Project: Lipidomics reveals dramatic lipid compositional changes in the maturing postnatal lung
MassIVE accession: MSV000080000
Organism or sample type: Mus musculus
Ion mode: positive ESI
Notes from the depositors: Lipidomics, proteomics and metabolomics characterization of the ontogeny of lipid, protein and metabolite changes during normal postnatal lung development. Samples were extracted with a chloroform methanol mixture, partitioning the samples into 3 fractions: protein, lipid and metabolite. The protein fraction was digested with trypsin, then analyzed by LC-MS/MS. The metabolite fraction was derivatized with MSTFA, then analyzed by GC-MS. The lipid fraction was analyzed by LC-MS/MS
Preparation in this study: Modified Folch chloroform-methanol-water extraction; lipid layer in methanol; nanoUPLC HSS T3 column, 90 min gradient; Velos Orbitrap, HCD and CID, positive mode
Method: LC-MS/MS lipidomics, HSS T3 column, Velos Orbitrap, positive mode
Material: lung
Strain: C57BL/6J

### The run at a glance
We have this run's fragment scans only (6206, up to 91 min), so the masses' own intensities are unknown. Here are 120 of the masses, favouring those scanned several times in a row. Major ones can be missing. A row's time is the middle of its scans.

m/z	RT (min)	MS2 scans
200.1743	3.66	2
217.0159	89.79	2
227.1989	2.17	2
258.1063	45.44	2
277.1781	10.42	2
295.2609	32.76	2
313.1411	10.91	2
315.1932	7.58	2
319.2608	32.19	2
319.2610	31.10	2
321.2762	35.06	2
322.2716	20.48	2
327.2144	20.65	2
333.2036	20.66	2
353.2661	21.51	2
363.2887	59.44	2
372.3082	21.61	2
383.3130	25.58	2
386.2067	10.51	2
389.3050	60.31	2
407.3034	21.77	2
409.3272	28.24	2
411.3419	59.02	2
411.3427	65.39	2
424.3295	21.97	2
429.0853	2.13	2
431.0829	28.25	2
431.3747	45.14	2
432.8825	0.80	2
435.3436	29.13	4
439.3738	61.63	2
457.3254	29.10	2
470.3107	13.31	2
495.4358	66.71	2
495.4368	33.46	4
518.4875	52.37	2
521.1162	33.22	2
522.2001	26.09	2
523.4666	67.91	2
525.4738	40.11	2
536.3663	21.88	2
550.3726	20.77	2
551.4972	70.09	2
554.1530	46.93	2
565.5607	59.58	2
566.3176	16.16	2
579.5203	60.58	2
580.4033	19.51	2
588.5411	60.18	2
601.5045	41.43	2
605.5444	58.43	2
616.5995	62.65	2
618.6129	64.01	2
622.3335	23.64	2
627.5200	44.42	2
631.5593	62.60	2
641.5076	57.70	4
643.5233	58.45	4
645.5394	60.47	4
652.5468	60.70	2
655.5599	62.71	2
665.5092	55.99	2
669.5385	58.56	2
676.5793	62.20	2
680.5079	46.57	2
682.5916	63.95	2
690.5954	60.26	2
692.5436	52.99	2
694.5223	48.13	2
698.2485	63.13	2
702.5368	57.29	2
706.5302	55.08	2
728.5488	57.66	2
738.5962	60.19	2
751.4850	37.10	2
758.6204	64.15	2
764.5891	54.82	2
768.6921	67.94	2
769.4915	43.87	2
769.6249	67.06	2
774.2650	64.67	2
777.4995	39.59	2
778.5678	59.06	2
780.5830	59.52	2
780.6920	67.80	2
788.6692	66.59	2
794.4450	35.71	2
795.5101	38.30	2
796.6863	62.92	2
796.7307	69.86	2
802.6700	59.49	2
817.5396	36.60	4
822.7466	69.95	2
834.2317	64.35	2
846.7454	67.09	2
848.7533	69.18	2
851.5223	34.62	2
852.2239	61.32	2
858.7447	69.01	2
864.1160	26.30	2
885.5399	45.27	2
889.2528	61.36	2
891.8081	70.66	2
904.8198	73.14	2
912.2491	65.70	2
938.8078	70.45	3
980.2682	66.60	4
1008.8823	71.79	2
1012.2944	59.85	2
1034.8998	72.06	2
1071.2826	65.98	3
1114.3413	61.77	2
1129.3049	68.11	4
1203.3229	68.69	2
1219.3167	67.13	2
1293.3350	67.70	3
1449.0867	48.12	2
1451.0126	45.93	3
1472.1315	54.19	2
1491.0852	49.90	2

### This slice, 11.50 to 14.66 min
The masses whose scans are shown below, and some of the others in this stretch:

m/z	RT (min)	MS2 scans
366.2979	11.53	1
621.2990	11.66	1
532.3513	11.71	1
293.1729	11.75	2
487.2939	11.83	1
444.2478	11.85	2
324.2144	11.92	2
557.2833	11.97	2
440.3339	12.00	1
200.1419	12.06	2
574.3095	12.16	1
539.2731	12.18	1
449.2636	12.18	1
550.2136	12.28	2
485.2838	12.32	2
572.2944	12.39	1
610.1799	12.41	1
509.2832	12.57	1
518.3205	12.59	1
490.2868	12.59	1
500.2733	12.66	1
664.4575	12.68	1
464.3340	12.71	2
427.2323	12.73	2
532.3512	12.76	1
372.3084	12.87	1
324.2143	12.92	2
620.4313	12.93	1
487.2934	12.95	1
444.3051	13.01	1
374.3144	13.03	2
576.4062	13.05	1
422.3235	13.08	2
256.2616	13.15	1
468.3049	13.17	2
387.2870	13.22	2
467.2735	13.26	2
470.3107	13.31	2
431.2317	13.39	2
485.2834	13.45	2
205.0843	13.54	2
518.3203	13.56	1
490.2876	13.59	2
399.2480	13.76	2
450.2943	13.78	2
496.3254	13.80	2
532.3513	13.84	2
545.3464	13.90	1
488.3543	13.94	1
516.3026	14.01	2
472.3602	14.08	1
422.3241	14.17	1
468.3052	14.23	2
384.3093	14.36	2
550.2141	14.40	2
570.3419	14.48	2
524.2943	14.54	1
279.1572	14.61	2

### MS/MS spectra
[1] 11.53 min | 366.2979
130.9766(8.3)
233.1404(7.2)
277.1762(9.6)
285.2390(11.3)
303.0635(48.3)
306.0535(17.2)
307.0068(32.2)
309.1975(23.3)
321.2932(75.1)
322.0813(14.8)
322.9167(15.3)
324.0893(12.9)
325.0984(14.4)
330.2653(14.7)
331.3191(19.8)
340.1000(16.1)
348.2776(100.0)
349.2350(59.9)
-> Tentative composition C22H40NO3+. Much of the strong signal is not assigned to this ion.

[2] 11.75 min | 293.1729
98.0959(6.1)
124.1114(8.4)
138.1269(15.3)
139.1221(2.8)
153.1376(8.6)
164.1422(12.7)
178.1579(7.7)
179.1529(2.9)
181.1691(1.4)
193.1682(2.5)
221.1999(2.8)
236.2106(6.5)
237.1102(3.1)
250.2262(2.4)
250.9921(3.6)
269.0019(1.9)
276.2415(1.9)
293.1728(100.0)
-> Tentative composition C17H25O4+. The call may need more than this one scan.

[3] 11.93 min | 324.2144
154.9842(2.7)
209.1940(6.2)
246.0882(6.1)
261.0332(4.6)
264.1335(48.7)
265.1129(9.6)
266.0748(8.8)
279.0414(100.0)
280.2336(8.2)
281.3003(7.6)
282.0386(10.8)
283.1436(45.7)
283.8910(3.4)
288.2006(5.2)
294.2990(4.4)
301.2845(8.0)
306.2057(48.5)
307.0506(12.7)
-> The ion is C18H30NO4+. Much of the strong signal is not assigned to this ion.

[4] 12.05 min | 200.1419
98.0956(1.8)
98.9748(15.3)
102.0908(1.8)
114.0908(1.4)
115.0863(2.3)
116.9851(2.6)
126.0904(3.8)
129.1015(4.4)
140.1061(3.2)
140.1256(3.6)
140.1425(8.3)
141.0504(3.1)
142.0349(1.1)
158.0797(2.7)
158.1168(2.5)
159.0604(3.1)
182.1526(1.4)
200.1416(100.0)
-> By mass alone: 98.0956 C6H12N+.

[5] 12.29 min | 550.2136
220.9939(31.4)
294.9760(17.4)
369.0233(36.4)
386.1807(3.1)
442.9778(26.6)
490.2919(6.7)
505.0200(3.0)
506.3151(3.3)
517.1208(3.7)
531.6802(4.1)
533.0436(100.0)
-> Likely siloxane background ion. This scan alone may not settle the call. (p = 0.93)

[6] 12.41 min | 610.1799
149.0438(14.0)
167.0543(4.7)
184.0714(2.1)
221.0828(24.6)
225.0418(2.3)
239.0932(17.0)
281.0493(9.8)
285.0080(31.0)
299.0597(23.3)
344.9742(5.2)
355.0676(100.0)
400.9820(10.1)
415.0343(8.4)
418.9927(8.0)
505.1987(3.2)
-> Likely siloxane background ion. (p = 0.95)

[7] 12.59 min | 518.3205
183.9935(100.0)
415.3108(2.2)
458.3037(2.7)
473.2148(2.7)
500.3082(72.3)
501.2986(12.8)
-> Best formula C26H48NO7P as [M+H]+; not identified further.
Fragment ions: 500.3082 C26H47NO6P+ (loss of H2O)

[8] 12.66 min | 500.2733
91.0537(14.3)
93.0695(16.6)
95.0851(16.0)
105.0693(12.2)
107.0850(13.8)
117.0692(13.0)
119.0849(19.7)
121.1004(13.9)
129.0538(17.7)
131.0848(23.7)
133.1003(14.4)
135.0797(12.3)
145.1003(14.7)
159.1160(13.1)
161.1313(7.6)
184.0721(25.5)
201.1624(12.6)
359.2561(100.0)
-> The ion is C25H43NO7P+. (p = 1.00).
Fragment ions: 91.0537 C7H7+ | 93.0695 C7H9+ | 95.0851 C7H11+ | 105.0693 C8H9+ | 107.0850 C8H11+ | 117.0692 C9H9+ | 119.0849 C9H11+ | 121.1004 C9H13+ | 129.0538 C6H9O3+ | 131.0848 C10H11+ | 133.1003 C10H13+ | 135.0797 C9H11O+ | 145.1003 C11H13+ | 159.1160 C12H15+ | 161.1313 C12H17+ | 184.0721 C5H15NO4P+ | 201.1624 C15H21+ | 359.2561 C23H35O3+ (loss of C2H8NO4P)

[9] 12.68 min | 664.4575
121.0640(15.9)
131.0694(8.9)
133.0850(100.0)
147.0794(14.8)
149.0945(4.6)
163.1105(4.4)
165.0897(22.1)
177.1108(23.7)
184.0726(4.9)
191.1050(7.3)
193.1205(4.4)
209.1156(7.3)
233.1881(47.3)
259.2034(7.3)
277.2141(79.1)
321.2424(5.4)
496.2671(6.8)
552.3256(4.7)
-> Likely formula C34H62O11 ([M+NH4]+, ion C34H66NO11+). (p = 0.97).
Fragment ions: 121.0640 C8H9O+ | 131.0694 C6H11O3+ | 133.0850 C6H13O3+ | 147.0794 C10H11O+ | 149.0945 C10H13O+ | 163.1105 C11H15O+ | 165.0897 C10H13O2+ | 177.1108 C8H17O4+ | 191.1050 C12H15O2+ | 193.1205 C12H17O2+ | 209.1156 C12H17O3+ | 233.1881 C16H25O+ | 259.2034 C18H27O+ | 277.2141 C18H29O2+
Chance of each structure for C34H62O11 [M+NH4]+: Oxtoxynol-10, CC(C)(C)CC(C)(C)c1ccc(OCCOCCOCCOCCOCCOCCOCCOCCOCCOCCO)cc1 0.47 | CCCCCCCCc1ccc(OCCOCCOCCOCCOCCOCCOCCOCCOCCOCCO)cc1 0.09 | CCCCCC(C)(C)c1ccc(OCCOCCOCCOCCOCCOCCOCCOCCOCCOCCO)cc1 0.03 | something else 0.41

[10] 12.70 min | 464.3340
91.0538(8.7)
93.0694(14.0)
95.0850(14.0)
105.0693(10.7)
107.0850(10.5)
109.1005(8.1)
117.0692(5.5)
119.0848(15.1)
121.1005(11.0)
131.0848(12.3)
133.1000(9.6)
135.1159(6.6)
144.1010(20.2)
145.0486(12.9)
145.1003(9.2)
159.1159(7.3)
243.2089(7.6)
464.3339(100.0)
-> A weak lead: CAR 20:4;O, C27H45NO5, [M+H]+. (p = 0.57).
Fragment ions: 91.0538 C7H7+ | 93.0694 C7H9+ | 95.0850 C7H11+ | 105.0693 C8H9+ | 107.0850 C8H11+ | 109.1005 C8H13+ | 117.0692 C9H9+ | 119.0848 C9H11+ | 121.1005 C9H13+ | 131.0848 C10H11+ | 133.1000 C10H13+ | 135.1159 C10H15+ | 144.1010 C7H14NO2+ | 145.0486 C6H9O4+ | 145.1003 C11H13+ | 159.1159 C12H15+ | 243.2089 C18H27+ | 464.3339 C27H46NO5+ (precursor)

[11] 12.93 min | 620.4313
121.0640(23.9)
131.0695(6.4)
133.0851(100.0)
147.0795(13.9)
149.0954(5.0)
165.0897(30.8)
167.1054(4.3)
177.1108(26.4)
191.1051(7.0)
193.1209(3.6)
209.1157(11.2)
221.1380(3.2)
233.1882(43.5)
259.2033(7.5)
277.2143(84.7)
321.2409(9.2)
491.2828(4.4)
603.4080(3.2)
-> Likely formula C32H58O10 ([M+NH4]+, ion C32H62NO10+). (p = 1.00).
Fragment ions: 121.0640 C8H9O+ | 131.0695 C6H11O3+ | 133.0851 C6H13O3+ | 147.0795 C10H11O+ | 149.0954 C10H13O+ | 165.0897 C10H13O2+ | 167.1054 C10H15O2+ | 177.1108 C8H17O4+ | 191.1051 C12H15O2+ | 209.1157 C12H17O3+ | 233.1882 C16H25O+ | 259.2033 C18H27O+ | 277.2143 C18H29O2+ | 321.2409 C20H33O3+ | 491.2828 C24H43O10+ (loss of C8H19N)
Chance of each structure for C32H58O10 [M+NH4]+: Igepal CA, CC(C)(C)CC(C)(C)c1ccc(OCCOCCOCCOCCOCCOCCOCCOCCOCCO)cc1 0.44 | CCCCCCCCc1ccc(OCCOCCOCCOCCOCCOCCOCCOCCOCCO)cc1 0.14 | something else 0.42

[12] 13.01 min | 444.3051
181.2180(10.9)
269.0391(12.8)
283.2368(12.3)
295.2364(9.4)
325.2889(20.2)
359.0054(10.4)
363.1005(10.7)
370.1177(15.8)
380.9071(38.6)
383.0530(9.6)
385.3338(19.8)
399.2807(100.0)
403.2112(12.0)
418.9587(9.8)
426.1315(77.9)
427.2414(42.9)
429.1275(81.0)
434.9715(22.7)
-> The ion is C25H43NNaO4+. Another ion of the same compound would help confirm this. Much of the strong signal is not assigned to this ion.

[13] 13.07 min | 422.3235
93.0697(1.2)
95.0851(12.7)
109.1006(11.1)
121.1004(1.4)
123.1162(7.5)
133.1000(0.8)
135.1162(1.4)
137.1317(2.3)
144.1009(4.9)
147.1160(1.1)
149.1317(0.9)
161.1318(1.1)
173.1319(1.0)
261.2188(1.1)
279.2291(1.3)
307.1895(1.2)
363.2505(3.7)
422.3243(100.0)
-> The ion is C25H44NO4+. (p = 0.99).
Fragment ions: 93.0697 C7H9+ | 95.0851 C7H11+ | 109.1006 C8H13+ | 121.1004 C9H13+ | 123.1162 C9H15+ | 133.1000 C10H13+ | 135.1162 C10H15+ | 137.1317 C10H17+ | 144.1009 C7H14NO2+ | 147.1160 C11H15+ | 149.1317 C11H17+ | 161.1318 C12H17+ | 173.1319 C13H17+ | 261.2188 C18H29O+ (loss of C7H15NO3) | 279.2291 C18H31O2+ (loss of C7H13NO2) | 307.1895 C18H27O4+ (loss of C7H17N) | 363.2505 C22H35O4+ (loss of C3H9N) | 422.3243 C25H44NO4+ (precursor)

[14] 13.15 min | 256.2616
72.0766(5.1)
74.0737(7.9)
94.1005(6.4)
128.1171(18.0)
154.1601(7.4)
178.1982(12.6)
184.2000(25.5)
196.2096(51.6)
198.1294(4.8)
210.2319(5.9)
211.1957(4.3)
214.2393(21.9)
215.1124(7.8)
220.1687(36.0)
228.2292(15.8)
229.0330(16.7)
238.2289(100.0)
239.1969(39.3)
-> Tentative composition C16H34NO+. Much of the strong signal is not assigned to this ion.

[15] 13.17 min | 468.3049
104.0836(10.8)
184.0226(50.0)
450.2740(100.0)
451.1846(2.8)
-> The ion is C22H47NO7P+. This scan alone may not settle the call. (p = 0.98)

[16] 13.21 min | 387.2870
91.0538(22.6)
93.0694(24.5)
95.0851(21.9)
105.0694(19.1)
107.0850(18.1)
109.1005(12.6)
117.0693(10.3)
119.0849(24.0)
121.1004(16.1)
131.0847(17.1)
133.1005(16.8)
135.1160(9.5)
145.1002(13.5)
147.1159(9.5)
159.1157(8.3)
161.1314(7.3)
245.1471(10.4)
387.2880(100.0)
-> The ion is C25H39O3+. (p = 0.99).
Fragment ions: 91.0538 C7H7+ | 93.0694 C7H9+ | 95.0851 C7H11+ | 105.0694 C8H9+ | 107.0850 C8H11+ | 109.1005 C8H13+ | 117.0693 C9H9+ | 119.0849 C9H11+ | 121.1004 C9H13+ | 131.0847 C10H11+ | 133.1005 C10H13+ | 135.1160 C10H15+ | 145.1002 C11H13+ | 147.1159 C11H15+ | 159.1157 C12H15+ | 161.1314 C12H17+ | 387.2880 C25H39O3+ (precursor)

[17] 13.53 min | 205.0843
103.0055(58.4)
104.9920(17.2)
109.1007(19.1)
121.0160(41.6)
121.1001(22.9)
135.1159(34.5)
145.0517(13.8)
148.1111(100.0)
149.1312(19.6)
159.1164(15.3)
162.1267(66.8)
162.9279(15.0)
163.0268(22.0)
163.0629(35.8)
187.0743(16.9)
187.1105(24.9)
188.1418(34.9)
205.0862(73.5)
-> Tentative composition C12H13O3+. The call may need more than this one scan.

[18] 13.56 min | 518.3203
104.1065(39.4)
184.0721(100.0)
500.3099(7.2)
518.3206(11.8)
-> LPC 18:3, C26H48NO7P, [M+H]+; lysophosphatidylcholine by its class-specific fragments. The chain is known only by its carbons and double bonds.
Fragment ions: 104.1065 C5H14NO+ | 184.0721 C5H15NO4P+ | 500.3099 C26H47NO6P+ (loss of H2O) | 518.3206 C26H49NO7P+ (precursor)

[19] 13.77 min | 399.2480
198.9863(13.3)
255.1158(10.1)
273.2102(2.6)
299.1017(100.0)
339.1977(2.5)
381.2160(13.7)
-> The ion is C18H40O7P+. This scan alone may not settle the call. Much of the strong signal is not assigned to this ion.

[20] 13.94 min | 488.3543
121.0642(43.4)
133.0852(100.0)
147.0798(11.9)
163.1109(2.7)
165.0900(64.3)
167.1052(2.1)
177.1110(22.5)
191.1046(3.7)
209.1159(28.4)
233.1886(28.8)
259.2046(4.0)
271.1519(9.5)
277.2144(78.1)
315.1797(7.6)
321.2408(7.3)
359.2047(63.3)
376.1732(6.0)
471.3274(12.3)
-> [M+NH4]+ of C26H46O7, probably CC(C)(C)CC(C)(C)c1ccc(OCCOCCOCCOCCOCCOCCO)cc1. (p = 0.73).
Fragment ions: 121.0642 C8H9O+ | 147.0798 C10H11O+ | 165.0900 C10H13O2+ | 209.1159 C12H17O3+ | 233.1886 C16H25O+ (piece *CCOc1ccc(C(C)(C)CC(C)(C)C)cc1) | 259.2046 C18H27O+ | 271.1519 C14H23O5+ | 315.1797 C16H27O6+ (loss of C10H23NO) | 359.2047 C18H31O7+ (piece *c1ccc(OCCOCCOCCOCCOCCOCCO)cc1) | 471.3274 C26H47O7+ (loss of NH3)
Chance of each structure for C26H46O7 [M+NH4]+: CC(C)(C)CC(C)(C)c1ccc(OCCOCCOCCOCCOCCOCCO)cc1 0.73 | something else 0.27

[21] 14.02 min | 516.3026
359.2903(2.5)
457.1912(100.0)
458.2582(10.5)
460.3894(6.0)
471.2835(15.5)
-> Tentative composition C24H48NNaO7P+. Much of the strong signal is not assigned to this ion.

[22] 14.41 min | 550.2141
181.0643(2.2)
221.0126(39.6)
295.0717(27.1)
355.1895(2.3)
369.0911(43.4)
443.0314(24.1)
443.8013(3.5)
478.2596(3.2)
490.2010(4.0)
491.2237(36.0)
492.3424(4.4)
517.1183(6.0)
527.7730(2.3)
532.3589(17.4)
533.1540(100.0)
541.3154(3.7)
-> Likely siloxane background ion. This scan alone may not settle the call. (p = 0.93)

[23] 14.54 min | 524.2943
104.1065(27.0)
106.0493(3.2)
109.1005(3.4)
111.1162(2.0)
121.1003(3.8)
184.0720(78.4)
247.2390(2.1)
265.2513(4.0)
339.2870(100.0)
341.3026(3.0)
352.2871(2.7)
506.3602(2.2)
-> [M+H]+ of LPS 18:1, C24H46NO9P. (p = 0.95).
Fragment ions: 104.1065 C5H14NO+ | 184.0720 C5H15NO4P+ | 339.2870 C21H39O3+ (loss of C3H8NO6P)

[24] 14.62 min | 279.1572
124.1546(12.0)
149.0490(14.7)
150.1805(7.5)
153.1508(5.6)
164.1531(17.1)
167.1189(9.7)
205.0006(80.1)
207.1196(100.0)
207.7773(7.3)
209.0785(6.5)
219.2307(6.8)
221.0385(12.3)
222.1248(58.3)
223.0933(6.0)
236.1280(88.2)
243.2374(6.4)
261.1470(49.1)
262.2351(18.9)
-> Tentative composition C16H23O4+. This scan alone may not settle the call. Much of the strong signal is not assigned to this ion.

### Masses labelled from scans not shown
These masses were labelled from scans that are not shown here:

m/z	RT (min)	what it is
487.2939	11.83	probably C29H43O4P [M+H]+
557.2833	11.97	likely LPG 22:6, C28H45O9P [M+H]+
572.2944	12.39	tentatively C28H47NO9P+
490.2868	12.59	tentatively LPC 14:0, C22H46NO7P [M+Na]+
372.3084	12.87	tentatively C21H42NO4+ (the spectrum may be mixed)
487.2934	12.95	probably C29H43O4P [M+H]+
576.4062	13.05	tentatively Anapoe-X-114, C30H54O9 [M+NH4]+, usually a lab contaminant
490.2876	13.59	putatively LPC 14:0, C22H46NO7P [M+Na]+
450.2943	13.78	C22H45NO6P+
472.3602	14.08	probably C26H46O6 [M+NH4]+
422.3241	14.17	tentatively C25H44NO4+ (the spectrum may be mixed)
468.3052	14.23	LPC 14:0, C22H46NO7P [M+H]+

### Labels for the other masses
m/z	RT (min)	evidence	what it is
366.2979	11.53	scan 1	tentatively C22H40NO3+ (the spectrum may be mixed)
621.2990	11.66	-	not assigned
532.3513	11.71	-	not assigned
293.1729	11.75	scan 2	tentatively C17H25O4+
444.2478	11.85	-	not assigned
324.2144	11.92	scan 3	probably C18H30NO4+ (the spectrum may be mixed)
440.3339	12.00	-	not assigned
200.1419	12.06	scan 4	not assigned
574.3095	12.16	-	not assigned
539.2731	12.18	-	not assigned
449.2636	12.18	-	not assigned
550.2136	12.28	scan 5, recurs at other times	probably a siloxane background ion (perhaps background, or a peak's tail)
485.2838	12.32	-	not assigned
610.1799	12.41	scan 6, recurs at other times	probably a siloxane background ion (perhaps background, or a peak's tail)
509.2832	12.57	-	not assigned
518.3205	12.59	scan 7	probably C26H48NO7P [M+H]+
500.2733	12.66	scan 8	C25H43NO7P+
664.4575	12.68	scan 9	probably C34H62O11 [M+NH4]+
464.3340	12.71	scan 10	tentatively CAR 20:4;O, C27H45NO5 [M+H]+
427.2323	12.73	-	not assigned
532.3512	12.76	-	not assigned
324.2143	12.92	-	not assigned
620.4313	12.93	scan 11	probably C32H58O10 [M+NH4]+
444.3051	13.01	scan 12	probably C25H43NNaO4+ (the spectrum may be mixed)
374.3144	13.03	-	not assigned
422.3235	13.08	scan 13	C25H44NO4+
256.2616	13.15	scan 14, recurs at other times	tentatively C16H34NO+ (the spectrum may be mixed) (perhaps background, or a peak's tail)
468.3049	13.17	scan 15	probably C22H47NO7P+
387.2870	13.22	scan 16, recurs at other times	C25H39O3+ (perhaps background, or a peak's tail)
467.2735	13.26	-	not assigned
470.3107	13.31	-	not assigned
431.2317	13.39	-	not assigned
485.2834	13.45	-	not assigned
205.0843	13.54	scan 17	tentatively C12H13O3+
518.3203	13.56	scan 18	LPC 18:3, C26H48NO7P [M+H]+
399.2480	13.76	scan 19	probably C18H40O7P+ (the spectrum may be mixed)
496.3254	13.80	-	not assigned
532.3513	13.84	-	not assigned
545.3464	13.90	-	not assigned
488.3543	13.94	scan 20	likely CC(C)(C)CC(C)(C)c1ccc(OCCOCCOCCOCCOCCOCCO)cc1, C26H46O7 [M+NH4]+, usually a lab contaminant
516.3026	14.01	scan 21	tentatively C24H48NNaO7P+ (the spectrum may be mixed)
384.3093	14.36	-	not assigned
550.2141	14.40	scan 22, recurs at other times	probably a siloxane background ion (perhaps background, or a peak's tail)
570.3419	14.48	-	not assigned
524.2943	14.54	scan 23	LPS 18:1, C24H46NO9P [M+H]+
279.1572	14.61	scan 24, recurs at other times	tentatively C16H23O4+ (the spectrum may be mixed) (perhaps background, or a peak's tail)